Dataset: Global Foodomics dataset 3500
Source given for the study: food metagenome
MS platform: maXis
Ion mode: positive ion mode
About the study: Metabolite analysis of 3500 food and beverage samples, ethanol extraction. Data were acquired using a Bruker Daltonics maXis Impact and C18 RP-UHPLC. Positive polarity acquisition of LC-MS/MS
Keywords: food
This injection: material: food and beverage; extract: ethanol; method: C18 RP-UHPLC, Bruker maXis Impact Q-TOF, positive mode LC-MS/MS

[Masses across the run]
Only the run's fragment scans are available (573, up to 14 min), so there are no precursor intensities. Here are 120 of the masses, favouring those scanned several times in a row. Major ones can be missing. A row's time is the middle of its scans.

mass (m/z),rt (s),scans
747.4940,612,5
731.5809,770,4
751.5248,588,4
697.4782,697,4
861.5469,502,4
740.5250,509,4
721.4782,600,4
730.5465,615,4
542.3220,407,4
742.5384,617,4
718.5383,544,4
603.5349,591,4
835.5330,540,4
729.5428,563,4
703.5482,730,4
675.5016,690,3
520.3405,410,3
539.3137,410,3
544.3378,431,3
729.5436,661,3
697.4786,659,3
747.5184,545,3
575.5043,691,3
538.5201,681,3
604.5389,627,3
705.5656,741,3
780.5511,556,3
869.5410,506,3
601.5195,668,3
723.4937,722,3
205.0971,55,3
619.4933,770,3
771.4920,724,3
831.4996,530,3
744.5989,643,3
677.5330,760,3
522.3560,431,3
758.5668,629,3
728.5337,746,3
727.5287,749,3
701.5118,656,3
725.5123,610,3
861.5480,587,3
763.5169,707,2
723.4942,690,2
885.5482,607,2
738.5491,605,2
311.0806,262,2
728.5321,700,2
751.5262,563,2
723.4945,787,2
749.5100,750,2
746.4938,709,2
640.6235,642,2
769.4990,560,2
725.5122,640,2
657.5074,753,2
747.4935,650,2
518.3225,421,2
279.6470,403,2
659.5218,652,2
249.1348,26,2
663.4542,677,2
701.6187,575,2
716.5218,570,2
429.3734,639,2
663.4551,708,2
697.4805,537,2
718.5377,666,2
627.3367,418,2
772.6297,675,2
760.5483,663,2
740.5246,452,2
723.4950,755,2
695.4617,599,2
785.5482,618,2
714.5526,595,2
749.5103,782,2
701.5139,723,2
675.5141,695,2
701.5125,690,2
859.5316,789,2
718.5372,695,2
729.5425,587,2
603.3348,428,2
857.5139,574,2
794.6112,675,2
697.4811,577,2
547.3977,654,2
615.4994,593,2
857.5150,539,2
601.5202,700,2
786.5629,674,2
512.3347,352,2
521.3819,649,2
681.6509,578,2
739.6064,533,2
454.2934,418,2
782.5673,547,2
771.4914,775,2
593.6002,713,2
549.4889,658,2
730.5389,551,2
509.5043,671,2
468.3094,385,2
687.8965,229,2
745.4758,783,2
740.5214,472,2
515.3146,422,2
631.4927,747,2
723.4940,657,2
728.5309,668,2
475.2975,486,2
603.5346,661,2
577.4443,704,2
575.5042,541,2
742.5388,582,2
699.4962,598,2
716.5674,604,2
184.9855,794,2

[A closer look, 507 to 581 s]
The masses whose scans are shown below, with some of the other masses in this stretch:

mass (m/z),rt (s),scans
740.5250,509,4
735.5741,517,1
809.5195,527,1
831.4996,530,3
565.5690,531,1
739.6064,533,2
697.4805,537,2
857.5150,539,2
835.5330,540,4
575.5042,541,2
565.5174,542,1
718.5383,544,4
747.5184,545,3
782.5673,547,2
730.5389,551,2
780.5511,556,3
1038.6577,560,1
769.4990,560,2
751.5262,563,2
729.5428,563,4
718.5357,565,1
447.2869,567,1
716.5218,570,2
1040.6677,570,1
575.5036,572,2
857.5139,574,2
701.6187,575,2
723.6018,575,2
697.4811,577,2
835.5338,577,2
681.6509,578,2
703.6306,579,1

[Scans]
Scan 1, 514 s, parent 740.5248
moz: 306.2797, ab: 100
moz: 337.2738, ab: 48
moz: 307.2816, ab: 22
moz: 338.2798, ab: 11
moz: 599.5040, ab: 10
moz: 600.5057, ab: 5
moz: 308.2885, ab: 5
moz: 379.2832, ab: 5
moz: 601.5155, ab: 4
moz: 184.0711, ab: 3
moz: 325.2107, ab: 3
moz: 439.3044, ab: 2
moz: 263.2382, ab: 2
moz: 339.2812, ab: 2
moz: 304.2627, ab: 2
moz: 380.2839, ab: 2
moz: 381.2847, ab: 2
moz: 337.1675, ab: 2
Tentatively LNAPE 18:2/N-18:2, CCCCCC=CCC=CCCCCCCCC(=O)NCCOP(=O)(O)OCC(O)COC(=O)CCCCCCCC=CCC=CCCCCC or a related isomer (C41H74NO8P, [M+H]+). Estimated probability 0.63.
Peaks: 306.2797 C20H36NO+ | 337.2738 C21H37O3+ | 599.5040 C39H67O4+

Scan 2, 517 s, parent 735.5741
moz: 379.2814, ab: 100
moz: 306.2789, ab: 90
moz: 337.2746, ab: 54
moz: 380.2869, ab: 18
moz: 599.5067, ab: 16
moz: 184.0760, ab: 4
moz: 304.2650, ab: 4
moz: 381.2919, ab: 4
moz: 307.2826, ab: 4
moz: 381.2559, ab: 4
Best ion formula, uncertain: C42H80NaO8+. Estimated probability 0.79.
Peaks: 337.2746 C21H37O3+ | 379.2814 C21H40NaO4+ | 599.5067 C39H67O4+

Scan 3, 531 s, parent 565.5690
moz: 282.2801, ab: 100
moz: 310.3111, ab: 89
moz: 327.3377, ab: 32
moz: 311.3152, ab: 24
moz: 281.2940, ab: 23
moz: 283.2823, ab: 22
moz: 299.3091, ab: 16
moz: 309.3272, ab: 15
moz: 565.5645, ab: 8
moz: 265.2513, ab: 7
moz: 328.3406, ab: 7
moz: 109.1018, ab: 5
Tentatively N-[2-(hexadecanoylamino)ethyl]octadecanamide, CCCCCCCCCCCCCCCCCC(=O)NCCNC(=O)CCCCCCCCCCCCCCC or a related isomer (C36H72N2O2, [M+H]+). Estimated probability 0.52.
Peaks: 109.1018 C8H13+ | 282.2801 C18H36NO+ | 309.3272 C20H41N2+ | 310.3111 C20H40NO+ | 327.3377 C20H43N2O+ | 565.5645 C36H73N2O2+ (precursor)
Chance of each structure for C36H72N2O2 [M+H]+: N-[2-(hexadecanoylamino)ethyl]octadecanamide, CCCCCCCCCCCCCCCCCC(=O)NCCNC(=O)CCCCCCCCCCCCCCC, p=0.43 | none of these, p=0.57

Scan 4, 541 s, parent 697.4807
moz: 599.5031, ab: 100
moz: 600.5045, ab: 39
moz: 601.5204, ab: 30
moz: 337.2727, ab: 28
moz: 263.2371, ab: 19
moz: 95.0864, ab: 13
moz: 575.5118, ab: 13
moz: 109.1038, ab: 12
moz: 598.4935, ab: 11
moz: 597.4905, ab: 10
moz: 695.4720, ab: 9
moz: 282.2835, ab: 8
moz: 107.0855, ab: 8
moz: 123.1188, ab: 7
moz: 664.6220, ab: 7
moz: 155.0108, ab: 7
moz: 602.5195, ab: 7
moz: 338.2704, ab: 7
Ion C39H70O8P+, likely [M+H]+ of C39H69O8P; structure open. Estimated probability 0.85. Likely class: Glycerophospholipids. A better scan would help confirm this.
Peaks: 95.0864 C7H11+ | 107.0855 C8H11+ | 155.0108 C3H8O5P+ | 263.2371 C18H31O+ | 597.4905 C39H65O4+ | 599.5031 C39H67O4+ | 601.5204 C39H69O4+

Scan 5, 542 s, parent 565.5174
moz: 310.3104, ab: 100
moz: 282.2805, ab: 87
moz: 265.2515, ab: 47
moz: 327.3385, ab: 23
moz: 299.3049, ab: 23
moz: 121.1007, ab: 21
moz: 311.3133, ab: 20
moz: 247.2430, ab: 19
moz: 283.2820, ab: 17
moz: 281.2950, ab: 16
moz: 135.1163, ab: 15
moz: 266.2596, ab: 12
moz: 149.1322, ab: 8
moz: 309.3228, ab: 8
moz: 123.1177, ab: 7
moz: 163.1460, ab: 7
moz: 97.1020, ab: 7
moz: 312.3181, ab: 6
The ion is C36H69O4+. A better scan would help confirm this. Much of the strong signal is not assigned to this ion.

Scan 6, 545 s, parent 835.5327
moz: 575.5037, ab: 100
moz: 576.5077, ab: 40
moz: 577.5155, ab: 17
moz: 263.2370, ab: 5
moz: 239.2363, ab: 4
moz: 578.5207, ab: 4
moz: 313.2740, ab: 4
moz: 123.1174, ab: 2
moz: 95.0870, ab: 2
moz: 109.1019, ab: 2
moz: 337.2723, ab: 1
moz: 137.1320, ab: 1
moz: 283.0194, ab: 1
Tentatively the lipid PI 34:2 (C43H79O13P, [M+H]+). Estimated probability 0.64.
Peaks: 263.2370 C18H31O+ | 313.2740 C19H37O3+ | 575.5037 C37H67O4+

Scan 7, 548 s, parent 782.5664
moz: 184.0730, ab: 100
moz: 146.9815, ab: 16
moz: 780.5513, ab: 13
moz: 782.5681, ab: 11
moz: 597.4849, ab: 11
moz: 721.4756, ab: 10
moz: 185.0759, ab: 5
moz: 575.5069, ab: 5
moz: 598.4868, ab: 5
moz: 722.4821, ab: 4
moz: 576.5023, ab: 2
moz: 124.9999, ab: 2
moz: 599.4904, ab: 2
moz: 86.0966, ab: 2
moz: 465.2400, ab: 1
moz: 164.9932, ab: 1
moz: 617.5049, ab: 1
Best ion formula, uncertain: C44H81NO8P+. Estimated probability 0.70.
Peaks: 184.0730 C5H15NO4P+ | 597.4849 C32H70O7P+ | 782.5681 C44H81NO8P+ (precursor)

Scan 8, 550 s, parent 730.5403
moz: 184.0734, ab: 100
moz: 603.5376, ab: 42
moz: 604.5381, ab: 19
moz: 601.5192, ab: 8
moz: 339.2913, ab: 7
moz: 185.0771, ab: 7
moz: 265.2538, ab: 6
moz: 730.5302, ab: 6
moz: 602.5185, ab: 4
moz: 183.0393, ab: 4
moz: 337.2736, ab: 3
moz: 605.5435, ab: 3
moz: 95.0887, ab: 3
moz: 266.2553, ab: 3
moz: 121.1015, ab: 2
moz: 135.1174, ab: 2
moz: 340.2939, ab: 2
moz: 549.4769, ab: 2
phosphatidylcholine; PC 32:2; C40H76NO8P; [M+H]+. Only the total of carbons and double bonds is known.
Peaks: 184.0734 C5H15NO4P+ | 265.2538 C18H33O+ | 339.2913 C21H39O3+ | 601.5192 C39H69O4+ | 603.5376 C39H71O4+

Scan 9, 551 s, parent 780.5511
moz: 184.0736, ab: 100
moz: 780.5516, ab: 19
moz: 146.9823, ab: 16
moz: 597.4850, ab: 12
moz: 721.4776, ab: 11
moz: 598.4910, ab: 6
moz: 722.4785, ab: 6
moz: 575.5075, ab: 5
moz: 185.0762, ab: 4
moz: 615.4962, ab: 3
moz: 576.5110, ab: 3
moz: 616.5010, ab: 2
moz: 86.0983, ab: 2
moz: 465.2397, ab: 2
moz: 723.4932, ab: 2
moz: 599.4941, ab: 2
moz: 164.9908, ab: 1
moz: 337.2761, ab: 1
Best ion formula, uncertain: C42H80NNaO8P+. Estimated probability 0.62.
Peaks: 146.9823 C2H5NaO4P+ | 721.4776 C39H71NaO8P+ | 780.5516 C42H80NNaO8P+ (precursor)

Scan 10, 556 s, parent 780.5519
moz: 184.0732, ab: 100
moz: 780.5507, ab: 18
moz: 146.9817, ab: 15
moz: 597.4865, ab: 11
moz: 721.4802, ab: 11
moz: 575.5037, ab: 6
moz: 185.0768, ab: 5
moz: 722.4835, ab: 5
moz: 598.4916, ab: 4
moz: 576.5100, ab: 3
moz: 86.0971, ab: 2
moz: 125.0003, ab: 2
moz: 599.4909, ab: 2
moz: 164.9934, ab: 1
Best ion formula, uncertain: C42H80NNaO8P+. Estimated probability 0.62.
Peaks: 146.9817 C2H5NaO4P+ | 721.4802 C39H71NaO8P+ | 780.5507 C42H80NNaO8P+ (precursor)

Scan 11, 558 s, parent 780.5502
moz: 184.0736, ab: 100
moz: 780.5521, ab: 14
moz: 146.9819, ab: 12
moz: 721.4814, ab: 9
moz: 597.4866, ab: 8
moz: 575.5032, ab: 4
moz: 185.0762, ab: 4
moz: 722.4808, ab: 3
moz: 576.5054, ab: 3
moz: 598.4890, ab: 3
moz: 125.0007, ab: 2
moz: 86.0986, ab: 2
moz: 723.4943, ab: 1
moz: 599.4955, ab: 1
Best ion formula, uncertain: C42H80NNaO8P+. Estimated probability 0.62.
Peaks: 146.9819 C2H5NaO4P+ | 721.4814 C39H71NaO8P+ | 780.5521 C42H80NNaO8P+ (precursor)

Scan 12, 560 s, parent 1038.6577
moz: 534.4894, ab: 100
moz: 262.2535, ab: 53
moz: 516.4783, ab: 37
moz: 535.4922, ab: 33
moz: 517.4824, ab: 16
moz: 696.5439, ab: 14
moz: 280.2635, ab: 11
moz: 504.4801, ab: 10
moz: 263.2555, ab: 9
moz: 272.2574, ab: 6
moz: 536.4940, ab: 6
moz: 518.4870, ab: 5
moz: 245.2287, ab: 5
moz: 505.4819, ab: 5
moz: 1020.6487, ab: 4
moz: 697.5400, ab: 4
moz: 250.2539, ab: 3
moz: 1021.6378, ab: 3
Ion C52H96NO19+, likely [M+H]+ of C52H95NO19; structure open. Estimated probability 0.77.
Peaks: 262.2535 C18H32N+ | 280.2635 C18H34NO+ | 504.4801 C33H62NO2+ | 516.4783 C34H62NO2+ | 696.5439 C40H74NO8+ | 1020.6487 C52H94NO18+

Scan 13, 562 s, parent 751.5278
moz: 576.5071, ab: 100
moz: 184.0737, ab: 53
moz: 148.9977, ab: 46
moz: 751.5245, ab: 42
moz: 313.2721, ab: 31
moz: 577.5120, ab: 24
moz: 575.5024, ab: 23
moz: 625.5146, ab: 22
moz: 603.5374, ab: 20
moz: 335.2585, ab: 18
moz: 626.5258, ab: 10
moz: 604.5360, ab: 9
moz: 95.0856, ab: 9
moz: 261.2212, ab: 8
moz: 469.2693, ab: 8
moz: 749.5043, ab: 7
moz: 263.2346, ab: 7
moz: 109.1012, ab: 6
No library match. No confident formula. Low-mass fragments fit 109.1012 C8H13+, 95.0856 C7H11+.

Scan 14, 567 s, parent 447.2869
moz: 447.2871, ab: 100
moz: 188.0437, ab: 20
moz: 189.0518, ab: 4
Best ion formula, uncertain: C28H40NaO3+. A better scan would help confirm this.

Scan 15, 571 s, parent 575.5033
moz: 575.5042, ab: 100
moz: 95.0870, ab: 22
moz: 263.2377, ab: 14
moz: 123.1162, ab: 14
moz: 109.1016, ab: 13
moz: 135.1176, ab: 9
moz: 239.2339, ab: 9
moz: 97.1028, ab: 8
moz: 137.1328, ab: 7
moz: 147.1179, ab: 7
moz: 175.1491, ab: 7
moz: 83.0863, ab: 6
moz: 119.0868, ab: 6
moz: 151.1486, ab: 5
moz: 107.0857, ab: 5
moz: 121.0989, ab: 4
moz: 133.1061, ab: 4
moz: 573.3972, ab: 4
The ion is C37H67O4+. Estimated probability 0.99.
Peaks: 83.0863 C6H11+ | 107.0857 C8H11+ | 109.1016 C8H13+ | 119.0868 C9H11+ | 123.1162 C9H15+ | 135.1176 C10H15+ | 137.1328 C10H17+ | 147.1179 C11H15+ | 151.1486 C11H19+ | 175.1491 C13H19+ | 263.2377 C18H31O+ | 575.5042 C37H67O4+ (precursor)

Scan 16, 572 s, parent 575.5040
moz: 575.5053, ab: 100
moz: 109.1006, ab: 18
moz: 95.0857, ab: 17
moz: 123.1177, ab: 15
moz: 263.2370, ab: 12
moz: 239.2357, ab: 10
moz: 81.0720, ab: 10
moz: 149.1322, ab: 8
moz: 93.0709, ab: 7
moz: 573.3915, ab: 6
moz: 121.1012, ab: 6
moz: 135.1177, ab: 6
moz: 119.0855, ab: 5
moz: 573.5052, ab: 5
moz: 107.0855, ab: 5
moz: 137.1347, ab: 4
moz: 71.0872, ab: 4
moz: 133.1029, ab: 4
Ion C37H67O4+, likely [M+H-H2O]+ of C37H68O5; structure open. A better scan would help confirm this. Estimated probability 0.89.
Peaks: 93.0709 C7H9+ | 95.0857 C7H11+ | 107.0855 C8H11+ | 109.1006 C8H13+ | 119.0855 C9H11+ | 121.1012 C9H13+ | 123.1177 C9H15+ | 135.1177 C10H15+ | 149.1322 C11H17+ | 263.2370 C18H31O+ | 575.5053 C37H67O4+ (precursor)

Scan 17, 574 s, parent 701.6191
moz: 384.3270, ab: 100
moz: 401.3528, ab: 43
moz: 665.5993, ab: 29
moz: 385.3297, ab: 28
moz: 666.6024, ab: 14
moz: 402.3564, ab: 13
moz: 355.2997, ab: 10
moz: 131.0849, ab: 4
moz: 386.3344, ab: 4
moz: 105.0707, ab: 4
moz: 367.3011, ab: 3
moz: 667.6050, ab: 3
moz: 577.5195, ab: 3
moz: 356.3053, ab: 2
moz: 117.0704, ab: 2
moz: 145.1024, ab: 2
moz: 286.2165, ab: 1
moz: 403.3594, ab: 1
Best ion formula, uncertain: C44H81N2O4+. Estimated probability 0.67.
Peaks: 131.0849 C10H11+ | 355.2997 C25H39O+ | 384.3270 C26H42NO+ | 401.3528 C26H45N2O+ | 665.5993 C44H77N2O2+
Chance of each structure for C44H80N2O4 [M+H]+: CCCCCCC(O)CCCCCCCCCCC(=O)NCc1cccc(CNC(=O)CCCCCCCCCCC(O)CCCCCC)c1, p=0.28 | CCCCCCC(O)CCCCCCCCCCC(=O)NCc1ccc(CNC(=O)CCCCCCCCCCC(O)CCCCCC)cc1, p=0.17 | CCCCCCCC(O)CCCCCCCCCC(=O)NCc1cccc(CNC(=O)CCCCCCCCCC(O)CCCCCCC)c1, p=0.03 | none of these, p=0.52

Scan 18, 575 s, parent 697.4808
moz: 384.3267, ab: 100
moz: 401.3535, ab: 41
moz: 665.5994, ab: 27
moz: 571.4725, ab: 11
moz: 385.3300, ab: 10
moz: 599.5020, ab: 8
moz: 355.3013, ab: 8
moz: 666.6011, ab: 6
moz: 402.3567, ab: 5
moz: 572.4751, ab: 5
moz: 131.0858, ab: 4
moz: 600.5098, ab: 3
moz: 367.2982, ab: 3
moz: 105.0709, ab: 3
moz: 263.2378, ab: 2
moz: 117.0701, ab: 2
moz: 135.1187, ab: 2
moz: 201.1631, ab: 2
Best ion formula, uncertain: C39H70O8P+.

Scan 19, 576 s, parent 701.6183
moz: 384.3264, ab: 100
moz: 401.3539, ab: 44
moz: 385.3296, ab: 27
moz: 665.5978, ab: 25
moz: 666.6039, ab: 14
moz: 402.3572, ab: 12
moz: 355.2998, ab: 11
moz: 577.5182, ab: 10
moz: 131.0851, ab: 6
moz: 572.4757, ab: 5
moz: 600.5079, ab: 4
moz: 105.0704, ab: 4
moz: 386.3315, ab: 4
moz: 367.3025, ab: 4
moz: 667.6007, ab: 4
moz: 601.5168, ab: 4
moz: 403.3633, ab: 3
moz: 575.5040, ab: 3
Best ion formula, uncertain: C44H81N2O4+. Estimated probability 0.67.
Peaks: 105.0704 C8H9+ | 131.0851 C10H11+ | 355.2998 C25H39O+ | 384.3264 C26H42NO+ | 401.3539 C26H45N2O+ | 665.5978 C44H77N2O2+
Chance of each structure for C44H80N2O4 [M+H]+: CCCCCCC(O)CCCCCCCCCCC(=O)NCc1cccc(CNC(=O)CCCCCCCCCCC(O)CCCCCC)c1, p=0.28 | CCCCCCC(O)CCCCCCCCCCC(=O)NCc1ccc(CNC(=O)CCCCCCCCCCC(O)CCCCCC)cc1, p=0.17 | CCCCCCCC(O)CCCCCCCCCC(=O)NCc1cccc(CNC(=O)CCCCCCCCCC(O)CCCCCCC)c1, p=0.03 | none of these, p=0.52

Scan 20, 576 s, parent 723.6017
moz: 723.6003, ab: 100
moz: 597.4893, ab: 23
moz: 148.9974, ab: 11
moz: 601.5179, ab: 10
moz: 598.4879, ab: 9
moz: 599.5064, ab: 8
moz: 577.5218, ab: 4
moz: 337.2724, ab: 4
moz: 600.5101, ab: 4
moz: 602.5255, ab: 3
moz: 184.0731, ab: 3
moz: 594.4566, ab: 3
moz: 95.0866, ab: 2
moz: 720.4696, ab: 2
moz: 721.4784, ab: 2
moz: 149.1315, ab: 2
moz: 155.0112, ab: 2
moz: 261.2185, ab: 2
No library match. No confident formula.

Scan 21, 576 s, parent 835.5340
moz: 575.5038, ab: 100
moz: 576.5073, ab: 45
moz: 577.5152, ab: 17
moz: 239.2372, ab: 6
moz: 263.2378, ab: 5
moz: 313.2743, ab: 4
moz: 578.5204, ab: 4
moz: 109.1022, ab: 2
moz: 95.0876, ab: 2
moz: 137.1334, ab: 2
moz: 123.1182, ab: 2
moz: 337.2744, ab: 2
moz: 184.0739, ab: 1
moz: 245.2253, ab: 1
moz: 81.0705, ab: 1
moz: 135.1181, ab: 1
Tentatively the lipid PI 34:2 (C43H79O13P, [M+H]+). Estimated probability 0.64.
Peaks: 239.2372 C16H31O+ | 263.2378 C18H31O+ | 313.2743 C19H37O3+ | 575.5038 C37H67O4+

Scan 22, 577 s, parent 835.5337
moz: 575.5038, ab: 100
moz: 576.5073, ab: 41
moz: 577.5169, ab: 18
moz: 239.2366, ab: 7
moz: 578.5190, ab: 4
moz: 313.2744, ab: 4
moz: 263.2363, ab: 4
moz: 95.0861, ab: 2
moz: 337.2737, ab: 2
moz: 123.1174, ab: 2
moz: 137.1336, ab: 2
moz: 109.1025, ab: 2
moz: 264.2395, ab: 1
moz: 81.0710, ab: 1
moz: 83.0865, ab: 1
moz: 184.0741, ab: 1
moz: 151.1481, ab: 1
Tentatively the lipid PI 34:2 (C43H79O13P, [M+H]+). Estimated probability 0.64.
Peaks: 239.2366 C16H31O+ | 313.2744 C19H37O3+ | 575.5038 C37H67O4+

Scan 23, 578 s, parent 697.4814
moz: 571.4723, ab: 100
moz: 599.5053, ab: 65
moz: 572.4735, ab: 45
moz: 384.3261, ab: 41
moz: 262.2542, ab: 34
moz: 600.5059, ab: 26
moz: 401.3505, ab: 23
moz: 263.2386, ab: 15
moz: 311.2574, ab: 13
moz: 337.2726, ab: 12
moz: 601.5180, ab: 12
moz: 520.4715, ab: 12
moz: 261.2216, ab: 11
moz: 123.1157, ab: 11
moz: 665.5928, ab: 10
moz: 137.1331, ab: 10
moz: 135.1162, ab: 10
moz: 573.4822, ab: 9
Ion C39H70O8P+, likely [M+H]+ of C39H69O8P; structure open. Estimated probability 0.82.
Peaks: 135.1162 C10H15+ | 137.1331 C10H17+ | 261.2216 C18H29O+ | 571.4723 C37H63O4+ | 599.5053 C39H67O4+
Chance of each structure for C39H69O8P [M+H]+: CCC=CCC=CCC=CCCCCCCCC(=O)OC(COC(=O)CCCCCCCC=CCCCCCC)COP(=O)(O)OCC, p=0.15 | CCC=CCC=CCC=CCCCCCCCCCC(=O)OC(COC(=O)CCCCCCCC=CCCCC)COP(=O)(O)OCC, p=0.08 | CCCC=CCC=CCCCCCCCC(=O)OCC(COP(=O)(O)OCC)OC(=O)CCCCCCCC=CCC=CCCCCC, p=0.05 | CCC=CCC=CCC=CCCCCCC(=O)OC(COC(=O)CCCCCCCC=CCCCCCCCC)COP(=O)(O)OCC, p=0.04 | none of these, p=0.68

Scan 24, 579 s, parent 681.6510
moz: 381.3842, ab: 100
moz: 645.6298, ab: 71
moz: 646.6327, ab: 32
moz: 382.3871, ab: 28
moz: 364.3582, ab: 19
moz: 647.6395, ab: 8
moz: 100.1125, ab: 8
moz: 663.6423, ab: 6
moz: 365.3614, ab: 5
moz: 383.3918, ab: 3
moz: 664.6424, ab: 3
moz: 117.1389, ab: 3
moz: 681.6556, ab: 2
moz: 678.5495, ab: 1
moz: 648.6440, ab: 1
Tentatively CCCCCCC(O)CCCCCCCCCCC(=O)NCCCCCCNC(=O)CCCCCCCCCCC(O)CCCCCC or a related isomer (C42H84N2O4, [M+H]+). Estimated probability 0.51.
Peaks: 100.1125 C6H14N+ | 364.3582 C24H46NO+ | 381.3842 C24H49N2O+ | 645.6298 C42H81N2O2+ | 663.6423 C42H83N2O3+ | 681.6556 C42H85N2O4+ (precursor)

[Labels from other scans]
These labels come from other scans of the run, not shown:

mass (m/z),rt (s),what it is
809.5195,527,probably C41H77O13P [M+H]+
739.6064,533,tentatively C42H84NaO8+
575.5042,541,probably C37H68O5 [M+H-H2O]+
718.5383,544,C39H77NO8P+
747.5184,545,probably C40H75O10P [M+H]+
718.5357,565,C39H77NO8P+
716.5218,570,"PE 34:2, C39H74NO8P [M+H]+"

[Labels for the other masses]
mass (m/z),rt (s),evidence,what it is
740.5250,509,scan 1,"tentatively LNAPE 18:2/N-18:2 or an isomer, C41H74NO8P [M+H]+"
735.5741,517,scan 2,tentatively C42H80NaO8+
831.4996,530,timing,probably [M+Na]+ of the molecule that gives 809.5195 (C41H77O13P)
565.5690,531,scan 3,"tentatively N-[2-(hexadecanoylamino)ethyl]octadecanamide or an isomer, C36H72N2O2 [M+H]+, usually a lab contaminant"
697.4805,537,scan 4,probably C39H69O8P [M+H]+
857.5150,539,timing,probably [M+Na]+ of the molecule that gives 835.5330 (tentatively PI 34:2)
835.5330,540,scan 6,"tentatively PI 34:2, C43H79O13P [M+H]+"
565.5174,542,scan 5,probably C36H69O4+ (the spectrum may be mixed)
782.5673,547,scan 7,tentatively C44H81NO8P+
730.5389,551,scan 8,"PC 32:2, C40H76NO8P [M+H]+"
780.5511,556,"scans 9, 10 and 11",tentatively C42H80NNaO8P+
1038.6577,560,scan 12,probably C52H95NO19 [M+H]+
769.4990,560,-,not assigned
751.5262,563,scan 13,not assigned
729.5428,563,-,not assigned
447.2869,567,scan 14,tentatively C28H40NaO3+
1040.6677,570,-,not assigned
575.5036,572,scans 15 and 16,probably C37H68O5 [M+H-H2O]+
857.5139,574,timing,probably [M+Na]+ of the molecule that gives 835.5338 (tentatively PI 34:2)
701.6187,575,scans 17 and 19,tentatively C44H81N2O4+
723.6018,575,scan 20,not assigned
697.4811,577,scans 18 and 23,probably C39H69O8P [M+H]+
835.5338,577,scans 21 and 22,"tentatively PI 34:2, C43H79O13P [M+H]+"
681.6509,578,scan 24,"tentatively CCCCCCC(O)CCCCCCCCCCC(=O)NCCCCCCNC(=O)CCCCCCCCCCC(O)CCCCCC or an isomer, C42H84N2O4 [M+H]+, usually a lab contaminant"
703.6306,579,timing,"probably [M+Na]+ of the molecule that gives 681.6509 (C42H84N2O4), usually a lab contaminant"

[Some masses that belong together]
- At 527 s, 2 masses probably come from one molecule, C41H77O13P: 809.5195 [M+H]+ and 831.4996 [M+Na]+.
- At 540 s, 2 masses probably come from one molecule, tentatively PI 34:2 (C43H79O13P): 835.5330 [M+H]+ and 857.5150 [M+Na]+.
- At 577 s, 2 masses probably come from one molecule, tentatively PI 34:2 (C43H79O13P): 835.5338 [M+H]+ and 857.5139 [M+Na]+.
- At 578 s, 2 masses probably come from one molecule, tentatively CCCCCCC(O)CCCCCCCCCCC(=O)NCCCCCCNC(=O)CCCCCCCCCCC(O)CCCCCC or an isomer (C42H84N2O4), usually a lab contaminant: 681.6509 [M+H]+ and 703.6306 [M+Na]+.